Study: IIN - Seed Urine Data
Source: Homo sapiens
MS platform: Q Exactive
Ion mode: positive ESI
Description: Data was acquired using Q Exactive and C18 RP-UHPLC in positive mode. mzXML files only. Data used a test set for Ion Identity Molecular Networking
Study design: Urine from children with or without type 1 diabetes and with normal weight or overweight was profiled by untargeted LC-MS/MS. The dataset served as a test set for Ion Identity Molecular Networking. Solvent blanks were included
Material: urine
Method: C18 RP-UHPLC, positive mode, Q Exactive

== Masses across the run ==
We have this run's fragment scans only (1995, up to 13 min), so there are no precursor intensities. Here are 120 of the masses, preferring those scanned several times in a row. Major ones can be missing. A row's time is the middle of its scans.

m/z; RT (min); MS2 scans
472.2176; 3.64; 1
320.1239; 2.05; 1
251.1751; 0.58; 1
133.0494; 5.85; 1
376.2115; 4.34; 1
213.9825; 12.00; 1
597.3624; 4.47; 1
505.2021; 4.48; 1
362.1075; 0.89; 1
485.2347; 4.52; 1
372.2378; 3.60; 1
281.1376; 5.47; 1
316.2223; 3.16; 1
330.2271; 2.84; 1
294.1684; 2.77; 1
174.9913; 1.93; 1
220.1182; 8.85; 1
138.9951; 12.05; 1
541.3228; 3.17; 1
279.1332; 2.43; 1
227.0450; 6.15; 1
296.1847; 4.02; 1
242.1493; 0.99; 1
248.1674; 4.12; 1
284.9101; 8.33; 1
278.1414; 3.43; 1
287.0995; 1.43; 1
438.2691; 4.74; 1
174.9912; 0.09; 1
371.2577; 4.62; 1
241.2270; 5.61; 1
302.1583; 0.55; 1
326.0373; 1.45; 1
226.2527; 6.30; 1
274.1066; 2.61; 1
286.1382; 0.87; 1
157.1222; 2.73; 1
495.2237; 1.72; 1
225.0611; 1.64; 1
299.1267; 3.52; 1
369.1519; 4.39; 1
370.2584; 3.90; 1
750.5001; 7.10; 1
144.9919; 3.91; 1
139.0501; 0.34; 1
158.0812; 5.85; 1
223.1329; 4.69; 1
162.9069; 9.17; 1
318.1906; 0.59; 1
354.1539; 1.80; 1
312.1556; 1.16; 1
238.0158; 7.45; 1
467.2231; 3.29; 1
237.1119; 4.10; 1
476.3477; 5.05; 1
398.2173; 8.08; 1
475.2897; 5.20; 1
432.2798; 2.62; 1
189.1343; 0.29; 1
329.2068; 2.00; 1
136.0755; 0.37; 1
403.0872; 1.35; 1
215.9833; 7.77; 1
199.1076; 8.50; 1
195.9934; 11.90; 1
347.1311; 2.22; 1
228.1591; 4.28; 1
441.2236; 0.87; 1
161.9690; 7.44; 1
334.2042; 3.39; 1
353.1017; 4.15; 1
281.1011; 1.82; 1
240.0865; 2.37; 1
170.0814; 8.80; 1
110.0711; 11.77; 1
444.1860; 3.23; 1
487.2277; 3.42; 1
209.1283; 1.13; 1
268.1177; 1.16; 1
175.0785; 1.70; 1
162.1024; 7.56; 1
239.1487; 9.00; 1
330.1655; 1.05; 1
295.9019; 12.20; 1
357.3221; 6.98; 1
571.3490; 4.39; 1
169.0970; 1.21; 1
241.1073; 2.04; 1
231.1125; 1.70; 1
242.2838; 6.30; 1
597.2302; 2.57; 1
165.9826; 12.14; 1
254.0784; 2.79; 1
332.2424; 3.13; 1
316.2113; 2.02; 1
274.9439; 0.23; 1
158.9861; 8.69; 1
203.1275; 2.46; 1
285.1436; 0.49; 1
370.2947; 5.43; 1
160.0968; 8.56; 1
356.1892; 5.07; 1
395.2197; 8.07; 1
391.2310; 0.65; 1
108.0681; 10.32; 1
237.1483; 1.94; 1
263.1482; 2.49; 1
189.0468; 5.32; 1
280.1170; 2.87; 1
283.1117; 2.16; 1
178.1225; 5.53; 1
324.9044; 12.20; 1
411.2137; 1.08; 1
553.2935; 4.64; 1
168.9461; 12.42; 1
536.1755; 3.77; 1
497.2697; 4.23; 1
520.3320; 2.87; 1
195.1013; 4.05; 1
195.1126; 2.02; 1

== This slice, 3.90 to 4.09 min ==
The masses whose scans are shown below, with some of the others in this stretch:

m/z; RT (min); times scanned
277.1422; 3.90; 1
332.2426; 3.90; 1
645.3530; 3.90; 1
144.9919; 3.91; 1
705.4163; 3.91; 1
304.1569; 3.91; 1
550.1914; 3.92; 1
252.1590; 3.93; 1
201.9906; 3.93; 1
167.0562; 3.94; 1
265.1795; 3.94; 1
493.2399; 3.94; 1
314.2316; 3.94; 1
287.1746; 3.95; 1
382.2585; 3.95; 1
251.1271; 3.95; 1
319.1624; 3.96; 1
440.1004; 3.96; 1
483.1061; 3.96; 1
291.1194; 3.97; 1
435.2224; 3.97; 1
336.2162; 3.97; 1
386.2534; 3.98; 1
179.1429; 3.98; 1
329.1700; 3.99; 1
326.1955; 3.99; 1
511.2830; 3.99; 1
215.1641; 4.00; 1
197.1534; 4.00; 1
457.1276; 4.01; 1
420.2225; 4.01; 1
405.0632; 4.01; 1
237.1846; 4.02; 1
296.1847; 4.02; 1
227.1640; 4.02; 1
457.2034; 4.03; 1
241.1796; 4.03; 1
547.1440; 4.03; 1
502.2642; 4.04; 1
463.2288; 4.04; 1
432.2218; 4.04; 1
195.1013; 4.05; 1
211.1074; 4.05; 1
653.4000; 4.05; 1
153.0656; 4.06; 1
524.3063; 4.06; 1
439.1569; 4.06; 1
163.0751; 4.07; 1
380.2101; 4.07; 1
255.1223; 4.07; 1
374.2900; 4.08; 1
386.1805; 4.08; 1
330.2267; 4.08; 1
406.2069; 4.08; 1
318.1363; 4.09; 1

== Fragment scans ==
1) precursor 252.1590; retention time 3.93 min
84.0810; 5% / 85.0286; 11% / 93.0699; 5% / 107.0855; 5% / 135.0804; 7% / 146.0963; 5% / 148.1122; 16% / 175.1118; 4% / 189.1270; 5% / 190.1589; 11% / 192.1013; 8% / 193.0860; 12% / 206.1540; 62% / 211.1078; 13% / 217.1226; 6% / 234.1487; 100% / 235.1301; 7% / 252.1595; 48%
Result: The ion is C14H22NO3+.
Peak assignments:
- 84.0810 = C5H10N+
- 85.0286 = C4H5O2+
- 93.0699 = C7H9+
- 107.0855 = C8H11+
- 135.0804 = C9H11O+
- 146.0963 = C10H12N+
- 148.1122 = C10H14N+
- 175.1118 = C12H15O+
- 189.1270 = C13H17O+
- 190.1589 = C13H20N+
- 192.1013 = C11H14NO2+
- 193.0860 = C11H13O3+
- 206.1540 = C13H20NO+
- 217.1226 = C14H17O2+
- 234.1487 = C14H20NO2+
- 252.1595 = C14H22NO3+ precursor

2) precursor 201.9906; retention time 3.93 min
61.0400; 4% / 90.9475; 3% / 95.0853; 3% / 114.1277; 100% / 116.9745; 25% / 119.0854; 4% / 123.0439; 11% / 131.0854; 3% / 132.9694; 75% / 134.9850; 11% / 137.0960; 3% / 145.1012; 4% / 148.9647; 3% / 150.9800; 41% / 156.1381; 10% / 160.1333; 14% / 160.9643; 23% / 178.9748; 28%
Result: Reads as inorganic or metal-containing ion.

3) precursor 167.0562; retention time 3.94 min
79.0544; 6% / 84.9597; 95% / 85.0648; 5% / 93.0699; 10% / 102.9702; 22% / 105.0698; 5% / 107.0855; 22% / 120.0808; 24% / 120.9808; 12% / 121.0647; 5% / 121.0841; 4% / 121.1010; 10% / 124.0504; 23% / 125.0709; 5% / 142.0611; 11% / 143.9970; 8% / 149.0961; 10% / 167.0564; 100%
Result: Ion C6H7N4O2+, likely [M+H]+ of C6H6N4O2; structure open. Much of the strong signal is not assigned to this ion.

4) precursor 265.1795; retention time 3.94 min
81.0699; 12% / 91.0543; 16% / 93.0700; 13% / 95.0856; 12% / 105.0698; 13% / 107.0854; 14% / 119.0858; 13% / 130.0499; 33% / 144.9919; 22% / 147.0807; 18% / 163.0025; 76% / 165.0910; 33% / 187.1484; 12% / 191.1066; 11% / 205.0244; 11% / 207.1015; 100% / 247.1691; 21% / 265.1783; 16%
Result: The ion is C16H25O3+.
Peak assignments:
- 81.0699 = C6H9+
- 91.0543 = C7H7+
- 93.0700 = C7H9+
- 95.0856 = C7H11+
- 105.0698 = C8H9+
- 107.0854 = C8H11+
- 119.0858 = C9H11+
- 147.0807 = C10H11O+
- 165.0910 = C10H13O2+
- 187.1484 = C14H19+
- 191.1066 = C12H15O2+
- 207.1015 = C12H15O3+
- 247.1691 = C16H23O2+
- 265.1783 = C16H25O3+ precursor

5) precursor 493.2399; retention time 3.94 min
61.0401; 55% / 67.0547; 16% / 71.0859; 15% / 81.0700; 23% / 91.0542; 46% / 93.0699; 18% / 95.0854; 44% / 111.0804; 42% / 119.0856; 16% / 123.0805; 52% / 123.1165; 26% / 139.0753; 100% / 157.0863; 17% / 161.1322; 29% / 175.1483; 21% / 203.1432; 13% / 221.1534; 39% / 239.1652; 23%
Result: Candidate ion formulas, none certain: C21H37N2O11+, score 0.13. Small ions: 161.1322 C12H17+, 157.0863 C8H13O3+, 123.1165 C9H15+, 123.0805 C8H11O+, 119.0856 C9H11+, 111.0804 C7H11O+, 95.0854 C7H11+, 93.0699 C7H9+, 91.0542 C7H7+, 81.0700 C6H9+, 71.0859 C5H11+, 67.0547 C5H7+. Often a marker: 91.0542 (benzyl or tropylium); isomers are possible.

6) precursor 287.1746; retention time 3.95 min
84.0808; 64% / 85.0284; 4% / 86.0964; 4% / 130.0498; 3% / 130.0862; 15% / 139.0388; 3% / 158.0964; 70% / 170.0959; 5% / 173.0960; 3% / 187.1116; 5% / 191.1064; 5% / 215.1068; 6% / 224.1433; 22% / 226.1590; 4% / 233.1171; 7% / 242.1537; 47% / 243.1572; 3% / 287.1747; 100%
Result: The ion is C17H23N2O2+. Likely class: Carboxylic acids and derivatives.
Peak assignments:
- 84.0808 = C5H10N+
- 85.0284 = C4H5O2+
- 86.0964 = C5H12N+
- 130.0862 = C6H12NO2+
- 158.0964 = C11H12N+
- 170.0959 = C12H12N+
- 173.0960 = C12H13O+
- 187.1116 = C13H15O+
- 191.1064 = C12H15O2+
- 215.1068 = C14H15O2+
- 224.1433 = C16H18N+
- 226.1590 = C16H20N+
- 242.1537 = C16H20NO+
- 287.1747 = C17H23N2O2+ precursor

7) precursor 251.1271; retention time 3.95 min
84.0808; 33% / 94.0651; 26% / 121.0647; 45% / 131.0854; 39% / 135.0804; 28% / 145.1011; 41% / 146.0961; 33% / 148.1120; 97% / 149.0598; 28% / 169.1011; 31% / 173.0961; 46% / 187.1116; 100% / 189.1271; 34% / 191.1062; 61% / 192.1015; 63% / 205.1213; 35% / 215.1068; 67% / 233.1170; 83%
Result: Mass differences fit H2O to 233.1170, 2 H2O to 215.1068, C2H4O2 to 191.1062, CH2O2 + H2O to 187.1116. Small ions: 148.1120 C10H14N+, 146.0961 C10H12N+, 145.1011 C11H13+, 135.0804 C9H11O+, 131.0854 C10H11+, 121.0647 C8H9O+, 94.0651 C6H8N+, 84.0808 C5H10N+. Often a marker: 84.0808 (lysine or pipecolate immonium); isomers are possible.

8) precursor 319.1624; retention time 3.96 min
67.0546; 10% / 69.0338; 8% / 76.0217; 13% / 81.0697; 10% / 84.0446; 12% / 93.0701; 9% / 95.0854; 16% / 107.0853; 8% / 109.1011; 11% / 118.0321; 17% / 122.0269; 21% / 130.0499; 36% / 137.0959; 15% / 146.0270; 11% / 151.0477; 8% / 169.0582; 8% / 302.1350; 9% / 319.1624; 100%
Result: The ion is C15H24N2NaO4+. Likely class: Carboxylic acids and derivatives. This ion alone may not settle the call.
Peak assignments:
- 67.0546 = C5H7+
- 69.0338 = C4H5O+
- 81.0697 = C6H9+
- 84.0446 = C4H6NO+
- 93.0701 = C7H9+
- 95.0854 = C7H11+
- 107.0853 = C8H11+
- 109.1011 = C8H13+
- 130.0499 = C5H8NO3+
- 137.0959 = C9H13O+
- 151.0477 = C5H8N2NaO2+
- 169.0582 = C5H10N2NaO3+
- 302.1350 = C15H21NNaO4+
- 319.1624 = C15H24N2NaO4+ precursor

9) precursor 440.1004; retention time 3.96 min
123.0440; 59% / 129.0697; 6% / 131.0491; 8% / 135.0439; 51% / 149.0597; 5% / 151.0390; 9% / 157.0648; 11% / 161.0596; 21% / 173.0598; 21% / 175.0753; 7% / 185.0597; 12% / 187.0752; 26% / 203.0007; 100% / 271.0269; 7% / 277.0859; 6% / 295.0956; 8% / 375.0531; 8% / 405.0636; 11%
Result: Ion C19H22NO9S+, likely [M+NH4]+ of C19H18O9S; structure open. Likely class: Furanoid lignans.
Ranked candidates for C19H18O9S [M+NH4]+:
- O=S(=O)(O)Oc1ccc(C2OCC3C(c4ccc5c(c4)OCO5)OCC23)cc1O (in silico) (0.06)
- O=S(=O)(O)Oc1cc(C2OCC3C(c4ccc5c(c4)OCO5)OCC23)ccc1O (in silico) (0.05)
- none of these (0.89)
Peak assignments:
- 123.0440 = C7H7O2+
- 129.0697 = C10H9+
- 131.0491 = C9H7O+
- 135.0439 = C8H7O2+
- 149.0597 = C9H9O2+
- 151.0390 = C8H7O3+
- 157.0648 = C11H9O+
- 161.0596 = C10H9O2+
- 173.0598 = C11H9O2+
- 175.0753 = C11H11O2+
- 185.0597 = C12H9O2+
- 187.0752 = C12H11O2+
- 203.0007 = C7H7O5S+
- 271.0269 = C11H11O6S+
- 277.0859 = C18H13O3+
- 295.0956 = C18H15O4+
- 375.0531 = C18H15O7S+
- 405.0636 = C19H17O8S+

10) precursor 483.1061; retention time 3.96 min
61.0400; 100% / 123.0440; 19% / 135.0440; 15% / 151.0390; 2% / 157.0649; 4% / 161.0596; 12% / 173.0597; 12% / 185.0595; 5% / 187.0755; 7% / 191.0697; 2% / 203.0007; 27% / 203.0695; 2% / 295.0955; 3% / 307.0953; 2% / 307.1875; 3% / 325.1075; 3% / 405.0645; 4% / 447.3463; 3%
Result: Candidate ion formulas, none certain: C20H23N2O10S+, score 0.60. If C20H23N2O10S+: peaks explained: 203.0007 C7H7O5S+, 187.0755 C12H11O2+, 173.0597 C11H9O2+, 161.0596 C10H9O2+, 135.0440 C8H7O2+, 123.0440 C7H7O2+.

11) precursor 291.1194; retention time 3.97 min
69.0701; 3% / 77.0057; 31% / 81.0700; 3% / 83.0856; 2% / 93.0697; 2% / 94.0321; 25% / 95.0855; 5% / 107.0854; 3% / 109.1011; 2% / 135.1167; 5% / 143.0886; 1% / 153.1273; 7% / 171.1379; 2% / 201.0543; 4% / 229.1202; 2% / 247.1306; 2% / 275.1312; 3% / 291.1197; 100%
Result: Best ion formula, uncertain: C14H20NaO5+. This ion alone may not settle the call.

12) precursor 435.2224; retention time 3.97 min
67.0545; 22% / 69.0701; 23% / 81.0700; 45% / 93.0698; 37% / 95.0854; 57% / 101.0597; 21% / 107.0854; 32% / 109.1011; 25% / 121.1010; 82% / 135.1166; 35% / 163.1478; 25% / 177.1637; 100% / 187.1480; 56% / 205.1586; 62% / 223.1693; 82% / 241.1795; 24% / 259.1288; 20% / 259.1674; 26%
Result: Best ion formula, uncertain: C20H35O10+. This ion alone may not settle the call.
Peak assignments:
- 67.0545 = C5H7+
- 69.0701 = C5H9+
- 81.0700 = C6H9+
- 93.0698 = C7H9+
- 95.0854 = C7H11+
- 101.0597 = C5H9O2+
- 107.0854 = C8H11+
- 109.1011 = C8H13+
- 121.1010 = C9H13+
- 135.1166 = C10H15+
- 163.1478 = C12H19+
- 177.1637 = C13H21+
- 187.1480 = C14H19+
- 205.1586 = C14H21O+
- 223.1693 = C14H23O2+
- 241.1795 = C14H25O3+

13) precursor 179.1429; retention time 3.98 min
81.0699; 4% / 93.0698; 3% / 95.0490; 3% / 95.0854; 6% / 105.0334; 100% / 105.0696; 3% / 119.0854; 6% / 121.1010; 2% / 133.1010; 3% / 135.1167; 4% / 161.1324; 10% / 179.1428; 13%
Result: The ion is C12H19O+. Much of the strong signal is not assigned to this ion.

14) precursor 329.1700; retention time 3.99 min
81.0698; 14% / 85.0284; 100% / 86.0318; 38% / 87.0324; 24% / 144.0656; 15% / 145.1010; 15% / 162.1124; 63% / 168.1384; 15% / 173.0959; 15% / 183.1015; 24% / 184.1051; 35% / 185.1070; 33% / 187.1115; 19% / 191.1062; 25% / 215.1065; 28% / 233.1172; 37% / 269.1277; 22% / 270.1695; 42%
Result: Candidate ion formulas, none certain: C15H25N2O6+, score 0.22. Small ions: 168.1384 C10H18NO+, 162.1124 C7H16NO3+, 145.1010 C11H13+, 144.0656 C6H10NO3+, 85.0284 C4H5O2+, 81.0698 C6H9+.

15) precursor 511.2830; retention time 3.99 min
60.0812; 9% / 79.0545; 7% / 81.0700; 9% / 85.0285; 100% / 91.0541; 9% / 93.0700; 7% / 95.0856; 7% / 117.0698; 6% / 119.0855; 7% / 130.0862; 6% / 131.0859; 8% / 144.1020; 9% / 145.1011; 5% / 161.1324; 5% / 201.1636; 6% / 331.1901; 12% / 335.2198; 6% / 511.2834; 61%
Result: Candidate ion formulas, none certain: C26H43N2O6S+, score 0.50. Small ions: 161.1324 C12H17+, 145.1011 C11H13+, 144.1020 C7H14NO2+, 131.0859 C10H11+, 130.0862 C6H12NO2+, 119.0855 C9H11+, 117.0698 C9H9+, 95.0856 C7H11+, 93.0700 C7H9+, 91.0541 C7H7+, 85.0285 C4H5O2+, 81.0700 C6H9+, 79.0545 C6H7+, 60.0812 C3H10N+. Often a marker: 85.0285 (the acylcarnitine marker); isomers are possible.

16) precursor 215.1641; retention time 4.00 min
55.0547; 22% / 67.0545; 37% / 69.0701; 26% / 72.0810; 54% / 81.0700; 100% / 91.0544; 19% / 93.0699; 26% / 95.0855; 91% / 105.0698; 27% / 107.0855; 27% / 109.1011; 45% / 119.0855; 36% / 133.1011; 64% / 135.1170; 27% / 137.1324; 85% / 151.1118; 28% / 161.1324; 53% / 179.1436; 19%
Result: Ion C12H23O3+, likely [M+H]+ of C12H22O3; structure open.
Peak assignments:
- 55.0547 = C4H7+
- 67.0545 = C5H7+
- 69.0701 = C5H9+
- 81.0700 = C6H9+
- 91.0544 = C7H7+
- 93.0699 = C7H9+
- 95.0855 = C7H11+
- 105.0698 = C8H9+
- 107.0855 = C8H11+
- 109.1011 = C8H13+
- 119.0855 = C9H11+
- 133.1011 = C10H13+
- 135.1170 = C10H15+
- 137.1324 = C10H17+
- 151.1118 = C10H15O+
- 161.1324 = C12H17+
- 179.1436 = C12H19O+

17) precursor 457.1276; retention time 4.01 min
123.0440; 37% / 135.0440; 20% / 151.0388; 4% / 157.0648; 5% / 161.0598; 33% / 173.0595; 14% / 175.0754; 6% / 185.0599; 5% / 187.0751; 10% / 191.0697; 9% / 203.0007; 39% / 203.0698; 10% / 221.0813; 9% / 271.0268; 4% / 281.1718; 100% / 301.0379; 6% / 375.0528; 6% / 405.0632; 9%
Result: Best ion formula, uncertain: C19H25N2O9S+. This ion alone may not settle the call.
Peak assignments:
- 123.0440 = C7H7O2+
- 135.0440 = C8H7O2+
- 157.0648 = C11H9O+
- 161.0598 = C10H9O2+
- 173.0595 = C11H9O2+
- 175.0754 = C11H11O2+
- 187.0751 = C12H11O2+
- 191.0697 = C11H11O3+
- 203.0007 = C7H7O5S+
- 203.0698 = C12H11O3+
- 221.0813 = C12H13O4+
- 301.0379 = C12H13O7S+
- 375.0528 = C18H15O7S+

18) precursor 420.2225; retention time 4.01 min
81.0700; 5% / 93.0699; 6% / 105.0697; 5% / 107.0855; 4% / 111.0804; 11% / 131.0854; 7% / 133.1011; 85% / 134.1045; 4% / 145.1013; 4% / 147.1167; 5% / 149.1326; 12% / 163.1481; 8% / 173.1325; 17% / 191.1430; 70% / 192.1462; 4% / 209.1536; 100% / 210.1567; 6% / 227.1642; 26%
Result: Ion C19H34NO9+, likely [M+NH4]+ of C19H30O9; structure open.
Peak assignments:
- 81.0700 = C6H9+
- 93.0699 = C7H9+
- 105.0697 = C8H9+
- 111.0804 = C7H11O+
- 131.0854 = C10H11+
- 133.1011 = C10H13+
- 147.1167 = C11H15+
- 149.1326 = C11H17+
- 163.1481 = C12H19+
- 173.1325 = C13H17+
- 191.1430 = C13H19O+
- 209.1536 = C13H21O2+
- 227.1642 = C13H23O3+

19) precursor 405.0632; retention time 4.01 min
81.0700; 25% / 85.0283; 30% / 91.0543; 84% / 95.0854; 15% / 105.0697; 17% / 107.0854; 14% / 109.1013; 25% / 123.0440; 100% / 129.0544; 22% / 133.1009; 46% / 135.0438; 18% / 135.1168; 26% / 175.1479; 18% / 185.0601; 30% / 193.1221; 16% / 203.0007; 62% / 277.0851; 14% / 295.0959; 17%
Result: Candidate ion formulas, none certain: C19H17O8S+, score 0.89. If C19H17O8S+: fragment formulas: 295.0959 C18H15O4+, 277.0851 C18H13O3+, 203.0007 C7H7O5S+, 185.0601 C12H9O2+, 135.0438 C8H7O2+, 129.0544 C6H9O3+, 123.0440 C7H7O2+, 107.0854 C8H11+, 105.0697 C8H9+, 95.0854 C7H11+, 91.0543 C7H7+, 85.0283 C4H5O2+, 81.0700 C6H9+.

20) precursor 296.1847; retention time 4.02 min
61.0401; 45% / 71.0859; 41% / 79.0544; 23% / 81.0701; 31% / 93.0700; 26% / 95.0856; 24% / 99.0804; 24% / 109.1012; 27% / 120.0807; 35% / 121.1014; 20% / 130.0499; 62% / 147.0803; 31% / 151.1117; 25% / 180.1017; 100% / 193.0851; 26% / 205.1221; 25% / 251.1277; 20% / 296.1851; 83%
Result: Best ion formula, uncertain: C16H26NO4+. This ion alone may not settle the call.
Peak assignments:
- 71.0859 = C5H11+
- 79.0544 = C6H7+
- 81.0701 = C6H9+
- 93.0700 = C7H9+
- 95.0856 = C7H11+
- 99.0804 = C6H11O+
- 109.1012 = C8H13+
- 120.0807 = C8H10N+
- 121.1014 = C9H13+
- 130.0499 = C5H8NO3+
- 147.0803 = C10H11O+
- 151.1117 = C10H15O+
- 180.1017 = C10H14NO2+
- 193.0851 = C11H13O3+
- 205.1221 = C13H17O2+
- 251.1277 = C14H19O4+
- 296.1851 = C16H26NO4+ precursor

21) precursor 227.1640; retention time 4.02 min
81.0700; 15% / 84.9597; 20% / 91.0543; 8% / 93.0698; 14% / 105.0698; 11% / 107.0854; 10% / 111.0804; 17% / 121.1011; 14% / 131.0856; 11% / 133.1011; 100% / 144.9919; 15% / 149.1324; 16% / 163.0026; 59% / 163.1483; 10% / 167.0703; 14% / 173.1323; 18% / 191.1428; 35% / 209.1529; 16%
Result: Ion C13H23O3+, likely [M+H]+ of C13H22O3; structure open.
Peak assignments:
- 81.0700 = C6H9+
- 91.0543 = C7H7+
- 93.0698 = C7H9+
- 105.0698 = C8H9+
- 107.0854 = C8H11+
- 111.0804 = C7H11O+
- 121.1011 = C9H13+
- 131.0856 = C10H11+
- 133.1011 = C10H13+
- 149.1324 = C11H17+
- 163.1483 = C12H19+
- 173.1323 = C13H17+
- 191.1428 = C13H19O+
- 209.1529 = C13H21O2+

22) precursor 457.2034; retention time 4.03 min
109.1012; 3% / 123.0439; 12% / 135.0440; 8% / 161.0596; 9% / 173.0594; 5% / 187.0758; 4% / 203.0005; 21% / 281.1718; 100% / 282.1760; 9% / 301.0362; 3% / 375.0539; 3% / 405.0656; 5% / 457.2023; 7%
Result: Best ion formula, uncertain: C20H34NaO10+. This ion alone may not settle the call.
Peak assignments:
- 123.0439 = C7H7O2+
- 135.0440 = C8H7O2+
- 161.0596 = C10H9O2+
- 173.0594 = C11H9O2+
- 187.0758 = C12H11O2+
- 281.1718 = C14H26NaO4+
- 457.2023 = C20H34NaO10+ precursor

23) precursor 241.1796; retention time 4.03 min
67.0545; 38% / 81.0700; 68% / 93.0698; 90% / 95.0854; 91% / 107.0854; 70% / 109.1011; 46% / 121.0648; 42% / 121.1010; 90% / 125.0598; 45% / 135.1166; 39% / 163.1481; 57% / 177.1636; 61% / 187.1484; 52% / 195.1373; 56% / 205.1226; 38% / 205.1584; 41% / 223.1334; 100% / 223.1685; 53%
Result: The ion is C14H25O3+.
Peak assignments:
- 67.0545 = C5H7+
- 81.0700 = C6H9+
- 93.0698 = C7H9+
- 95.0854 = C7H11+
- 107.0854 = C8H11+
- 109.1011 = C8H13+
- 121.0648 = C8H9O+
- 121.1010 = C9H13+
- 125.0598 = C7H9O2+
- 135.1166 = C10H15+
- 163.1481 = C12H19+
- 177.1636 = C13H21+
- 187.1484 = C14H19+
- 195.1373 = C12H19O2+
- 205.1584 = C14H21O+
- 223.1685 = C14H23O2+

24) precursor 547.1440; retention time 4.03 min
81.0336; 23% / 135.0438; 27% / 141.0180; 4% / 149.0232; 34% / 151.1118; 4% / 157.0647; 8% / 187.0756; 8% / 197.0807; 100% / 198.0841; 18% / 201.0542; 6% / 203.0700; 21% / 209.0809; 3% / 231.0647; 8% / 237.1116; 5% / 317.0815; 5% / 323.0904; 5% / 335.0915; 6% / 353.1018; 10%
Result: Best ion formula, uncertain: C26H27O13+.
Peak assignments:
- 81.0336 = C5H5O+
- 135.0438 = C8H7O2+
- 141.0180 = C6H5O4+
- 149.0232 = C8H5O3+
- 157.0647 = C11H9O+
- 187.0756 = C12H11O2+
- 197.0807 = C10H13O4+
- 201.0542 = C12H9O3+
- 203.0700 = C12H11O3+
- 231.0647 = C13H11O4+
- 237.1116 = C13H17O4+
- 317.0815 = C20H13O4+
- 323.0904 = C19H15O5+
- 335.0915 = C20H15O5+
- 353.1018 = C20H17O6+

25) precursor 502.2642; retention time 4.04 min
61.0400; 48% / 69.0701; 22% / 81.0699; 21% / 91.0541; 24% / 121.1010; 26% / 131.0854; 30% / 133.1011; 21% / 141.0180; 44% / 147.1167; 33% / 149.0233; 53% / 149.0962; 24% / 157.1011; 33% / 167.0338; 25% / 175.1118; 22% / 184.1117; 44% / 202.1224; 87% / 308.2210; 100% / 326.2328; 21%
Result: Best ion formula, uncertain: C24H40NO10+.
Peak assignments:
- 69.0701 = C5H9+
- 81.0699 = C6H9+
- 91.0541 = C7H7+
- 121.1010 = C9H13+
- 131.0854 = C10H11+
- 133.1011 = C10H13+
- 141.0180 = C6H5O4+
- 147.1167 = C11H15+
- 149.0233 = C8H5O3+
- 149.0962 = C10H13O+
- 157.1011 = C12H13+
- 167.0338 = C8H7O4+
- 175.1118 = C12H15O+
- 184.1117 = C13H14N+
- 202.1224 = C13H16NO+
- 308.2210 = C18H30NO3+
- 326.2328 = C18H32NO4+

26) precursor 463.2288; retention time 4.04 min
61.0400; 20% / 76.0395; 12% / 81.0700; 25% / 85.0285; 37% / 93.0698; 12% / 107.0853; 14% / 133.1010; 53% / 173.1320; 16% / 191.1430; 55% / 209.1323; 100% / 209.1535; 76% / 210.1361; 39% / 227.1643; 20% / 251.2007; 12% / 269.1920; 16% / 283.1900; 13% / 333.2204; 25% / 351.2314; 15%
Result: Candidate ion formulas, none certain: C21H39N2O5S2+, score 0.10. Small ions: 173.1320 C13H17+, 133.1010 C10H13+, 107.0853 C8H11+, 93.0698 C7H9+, 85.0285 C4H5O2+, 81.0700 C6H9+, 76.0395 C2H6NO2+.

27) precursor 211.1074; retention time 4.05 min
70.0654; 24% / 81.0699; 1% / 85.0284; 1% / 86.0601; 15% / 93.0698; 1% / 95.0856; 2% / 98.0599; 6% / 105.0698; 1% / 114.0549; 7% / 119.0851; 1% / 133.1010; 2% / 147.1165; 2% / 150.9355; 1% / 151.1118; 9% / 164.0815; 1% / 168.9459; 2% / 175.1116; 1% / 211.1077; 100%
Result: [M+H]+ of C10H14N2O3; a weak lead is Cyclic-Pro-hyp, O=C1C2CC(O)CN2C(=O)C2CCCN12 or something close to it. Likely class: Carboxylic acids and derivatives.
Peak assignments:
- 70.0654 = C4H8N+
- 81.0699 = C6H9+
- 86.0601 = C4H8NO+
- 95.0856 = C7H11+
- 98.0599 = C5H8NO+
- 114.0549 = C5H8NO2+
- 119.0851 = C9H11+
- 211.1077 = C10H15N2O3+ precursor

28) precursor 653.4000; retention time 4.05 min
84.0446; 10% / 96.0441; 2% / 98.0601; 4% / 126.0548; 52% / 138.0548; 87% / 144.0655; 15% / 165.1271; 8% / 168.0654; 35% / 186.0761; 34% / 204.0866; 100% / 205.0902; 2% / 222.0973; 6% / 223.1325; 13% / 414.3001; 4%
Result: [M+H]+ of C34H56N2O10; a weak lead is CC(=O)NC1C(OC2CCC3(C)C(C2)CC(O)C2C3CCC3(C)C(C(C)CCC(=O)NCC(=O)O)CCC23)OC(CO)C(O)C1O or something close to it. Likely class: Steroids and steroid derivatives.
Peak assignments:
- 84.0446 = C4H6NO+
- 98.0601 = C5H8NO+
- 126.0548 = C6H8NO2+
- 138.0548 = C7H8NO2+
- 144.0655 = C6H10NO3+
- 165.1271 = C11H17O+
- 168.0654 = C8H10NO3+
- 186.0761 = C8H12NO4+
- 204.0866 = C8H14NO5+
- 222.0973 = C8H16NO6+
- 223.1325 = C13H19O3+
- 414.3001 = C26H40NO3+

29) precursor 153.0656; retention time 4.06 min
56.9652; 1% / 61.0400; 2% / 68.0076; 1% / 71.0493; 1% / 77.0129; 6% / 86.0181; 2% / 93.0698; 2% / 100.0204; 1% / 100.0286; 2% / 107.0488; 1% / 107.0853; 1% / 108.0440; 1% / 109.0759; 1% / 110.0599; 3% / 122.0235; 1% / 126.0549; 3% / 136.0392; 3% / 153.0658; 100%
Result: [M+H]+ of C7H8N2O2, probably N1-Methyl-2-pyridone-5-carboxamide, Cn1cc(C(N)=O)ccc1=O.
Ranked candidates for C7H8N2O2 [M+H]+:
- N1-Methyl-2-pyridone-5-carboxamide, Cn1cc(C(N)=O)ccc1=O (0.86)
- none of these (0.14)
Peak assignments:
- 71.0493 = C4H7O+
- 77.0129 = C4HN2+
- 108.0440 = C6H6NO+
- 109.0759 = C6H9N2+
- 110.0599 = C6H8NO+
- 122.0235 = C6H4NO2+
- 126.0549 = C6H8NO2+
- 136.0392 = C7H6NO2+
- 153.0658 = C7H9N2O2+ precursor

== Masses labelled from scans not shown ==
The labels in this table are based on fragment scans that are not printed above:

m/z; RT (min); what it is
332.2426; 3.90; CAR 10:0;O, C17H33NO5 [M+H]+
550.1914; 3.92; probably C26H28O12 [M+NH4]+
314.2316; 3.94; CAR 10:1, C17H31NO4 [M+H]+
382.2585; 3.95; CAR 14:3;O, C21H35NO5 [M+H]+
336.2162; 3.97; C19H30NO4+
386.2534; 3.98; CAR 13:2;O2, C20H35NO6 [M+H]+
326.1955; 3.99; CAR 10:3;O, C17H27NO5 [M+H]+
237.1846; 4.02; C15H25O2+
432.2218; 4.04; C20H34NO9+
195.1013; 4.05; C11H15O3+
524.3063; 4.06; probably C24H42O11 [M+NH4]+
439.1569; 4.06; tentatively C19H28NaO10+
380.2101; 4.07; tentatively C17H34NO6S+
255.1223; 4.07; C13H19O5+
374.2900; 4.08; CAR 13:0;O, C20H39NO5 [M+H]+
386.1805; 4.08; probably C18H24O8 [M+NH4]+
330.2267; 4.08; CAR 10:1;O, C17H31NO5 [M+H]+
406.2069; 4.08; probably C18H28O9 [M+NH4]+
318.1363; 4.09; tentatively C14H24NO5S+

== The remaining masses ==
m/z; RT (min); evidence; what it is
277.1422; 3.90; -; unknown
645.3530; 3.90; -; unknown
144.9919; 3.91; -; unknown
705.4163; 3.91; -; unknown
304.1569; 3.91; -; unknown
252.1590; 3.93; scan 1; C14H22NO3+
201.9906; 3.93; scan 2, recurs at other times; probably an inorganic or metal-containing ion (perhaps background, or a peak's tail)
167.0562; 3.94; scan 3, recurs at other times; probably C6H6N4O2 [M+H]+ (the spectrum may be mixed) (perhaps background, or a peak's tail)
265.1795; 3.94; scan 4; C16H25O3+
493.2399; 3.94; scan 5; unknown
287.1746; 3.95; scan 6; C17H23N2O2+
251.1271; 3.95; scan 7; unknown
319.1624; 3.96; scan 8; probably C15H24N2NaO4+
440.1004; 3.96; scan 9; probably C19H18O9S [M+NH4]+
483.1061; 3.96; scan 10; unknown
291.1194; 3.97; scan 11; tentatively C14H20NaO5+
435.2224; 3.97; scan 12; tentatively C20H35O10+
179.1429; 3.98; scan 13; probably C12H19O+ (the spectrum may be mixed)
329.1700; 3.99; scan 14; unknown
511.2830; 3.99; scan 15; unknown
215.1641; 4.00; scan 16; probably C12H22O3 [M+H]+
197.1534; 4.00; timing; probably [M+H-H2O]+ of the molecule that gives 215.1641 (C12H22O3)
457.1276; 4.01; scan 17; tentatively C19H25N2O9S+
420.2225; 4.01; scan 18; probably C19H30O9 [M+NH4]+
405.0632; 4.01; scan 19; unknown
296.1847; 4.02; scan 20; tentatively C16H26NO4+
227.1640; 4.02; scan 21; probably C13H22O3 [M+H]+
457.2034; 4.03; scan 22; tentatively C20H34NaO10+
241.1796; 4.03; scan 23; C14H25O3+
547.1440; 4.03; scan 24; tentatively C26H27O13+
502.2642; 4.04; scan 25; tentatively C24H40NO10+
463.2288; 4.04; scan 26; unknown
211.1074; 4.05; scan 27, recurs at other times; tentatively Cyclic-Pro-hyp or an isomer, C10H14N2O3 [M+H]+ (perhaps background, or a peak's tail)
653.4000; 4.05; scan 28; tentatively CC(=O)NC1C(OC2CCC3(C)C(C2)CC(O)C2C3CCC3(C)C(C(C)CCC(=O)NCC(=O)O)CCC23)OC(CO)C(O)C1O or an isomer, C34H56N2O10 [M+H]+
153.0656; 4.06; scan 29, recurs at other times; likely N1-Methyl-2-pyridone-5-carboxamide, C7H8N2O2 [M+H]+ (perhaps background, or a peak's tail)
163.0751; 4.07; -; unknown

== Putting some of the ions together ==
- At 4.00 min, 2 masses probably come from one molecule, C12H22O3: 215.1641 [M+H]+ and 197.1534 [M+H-H2O]+.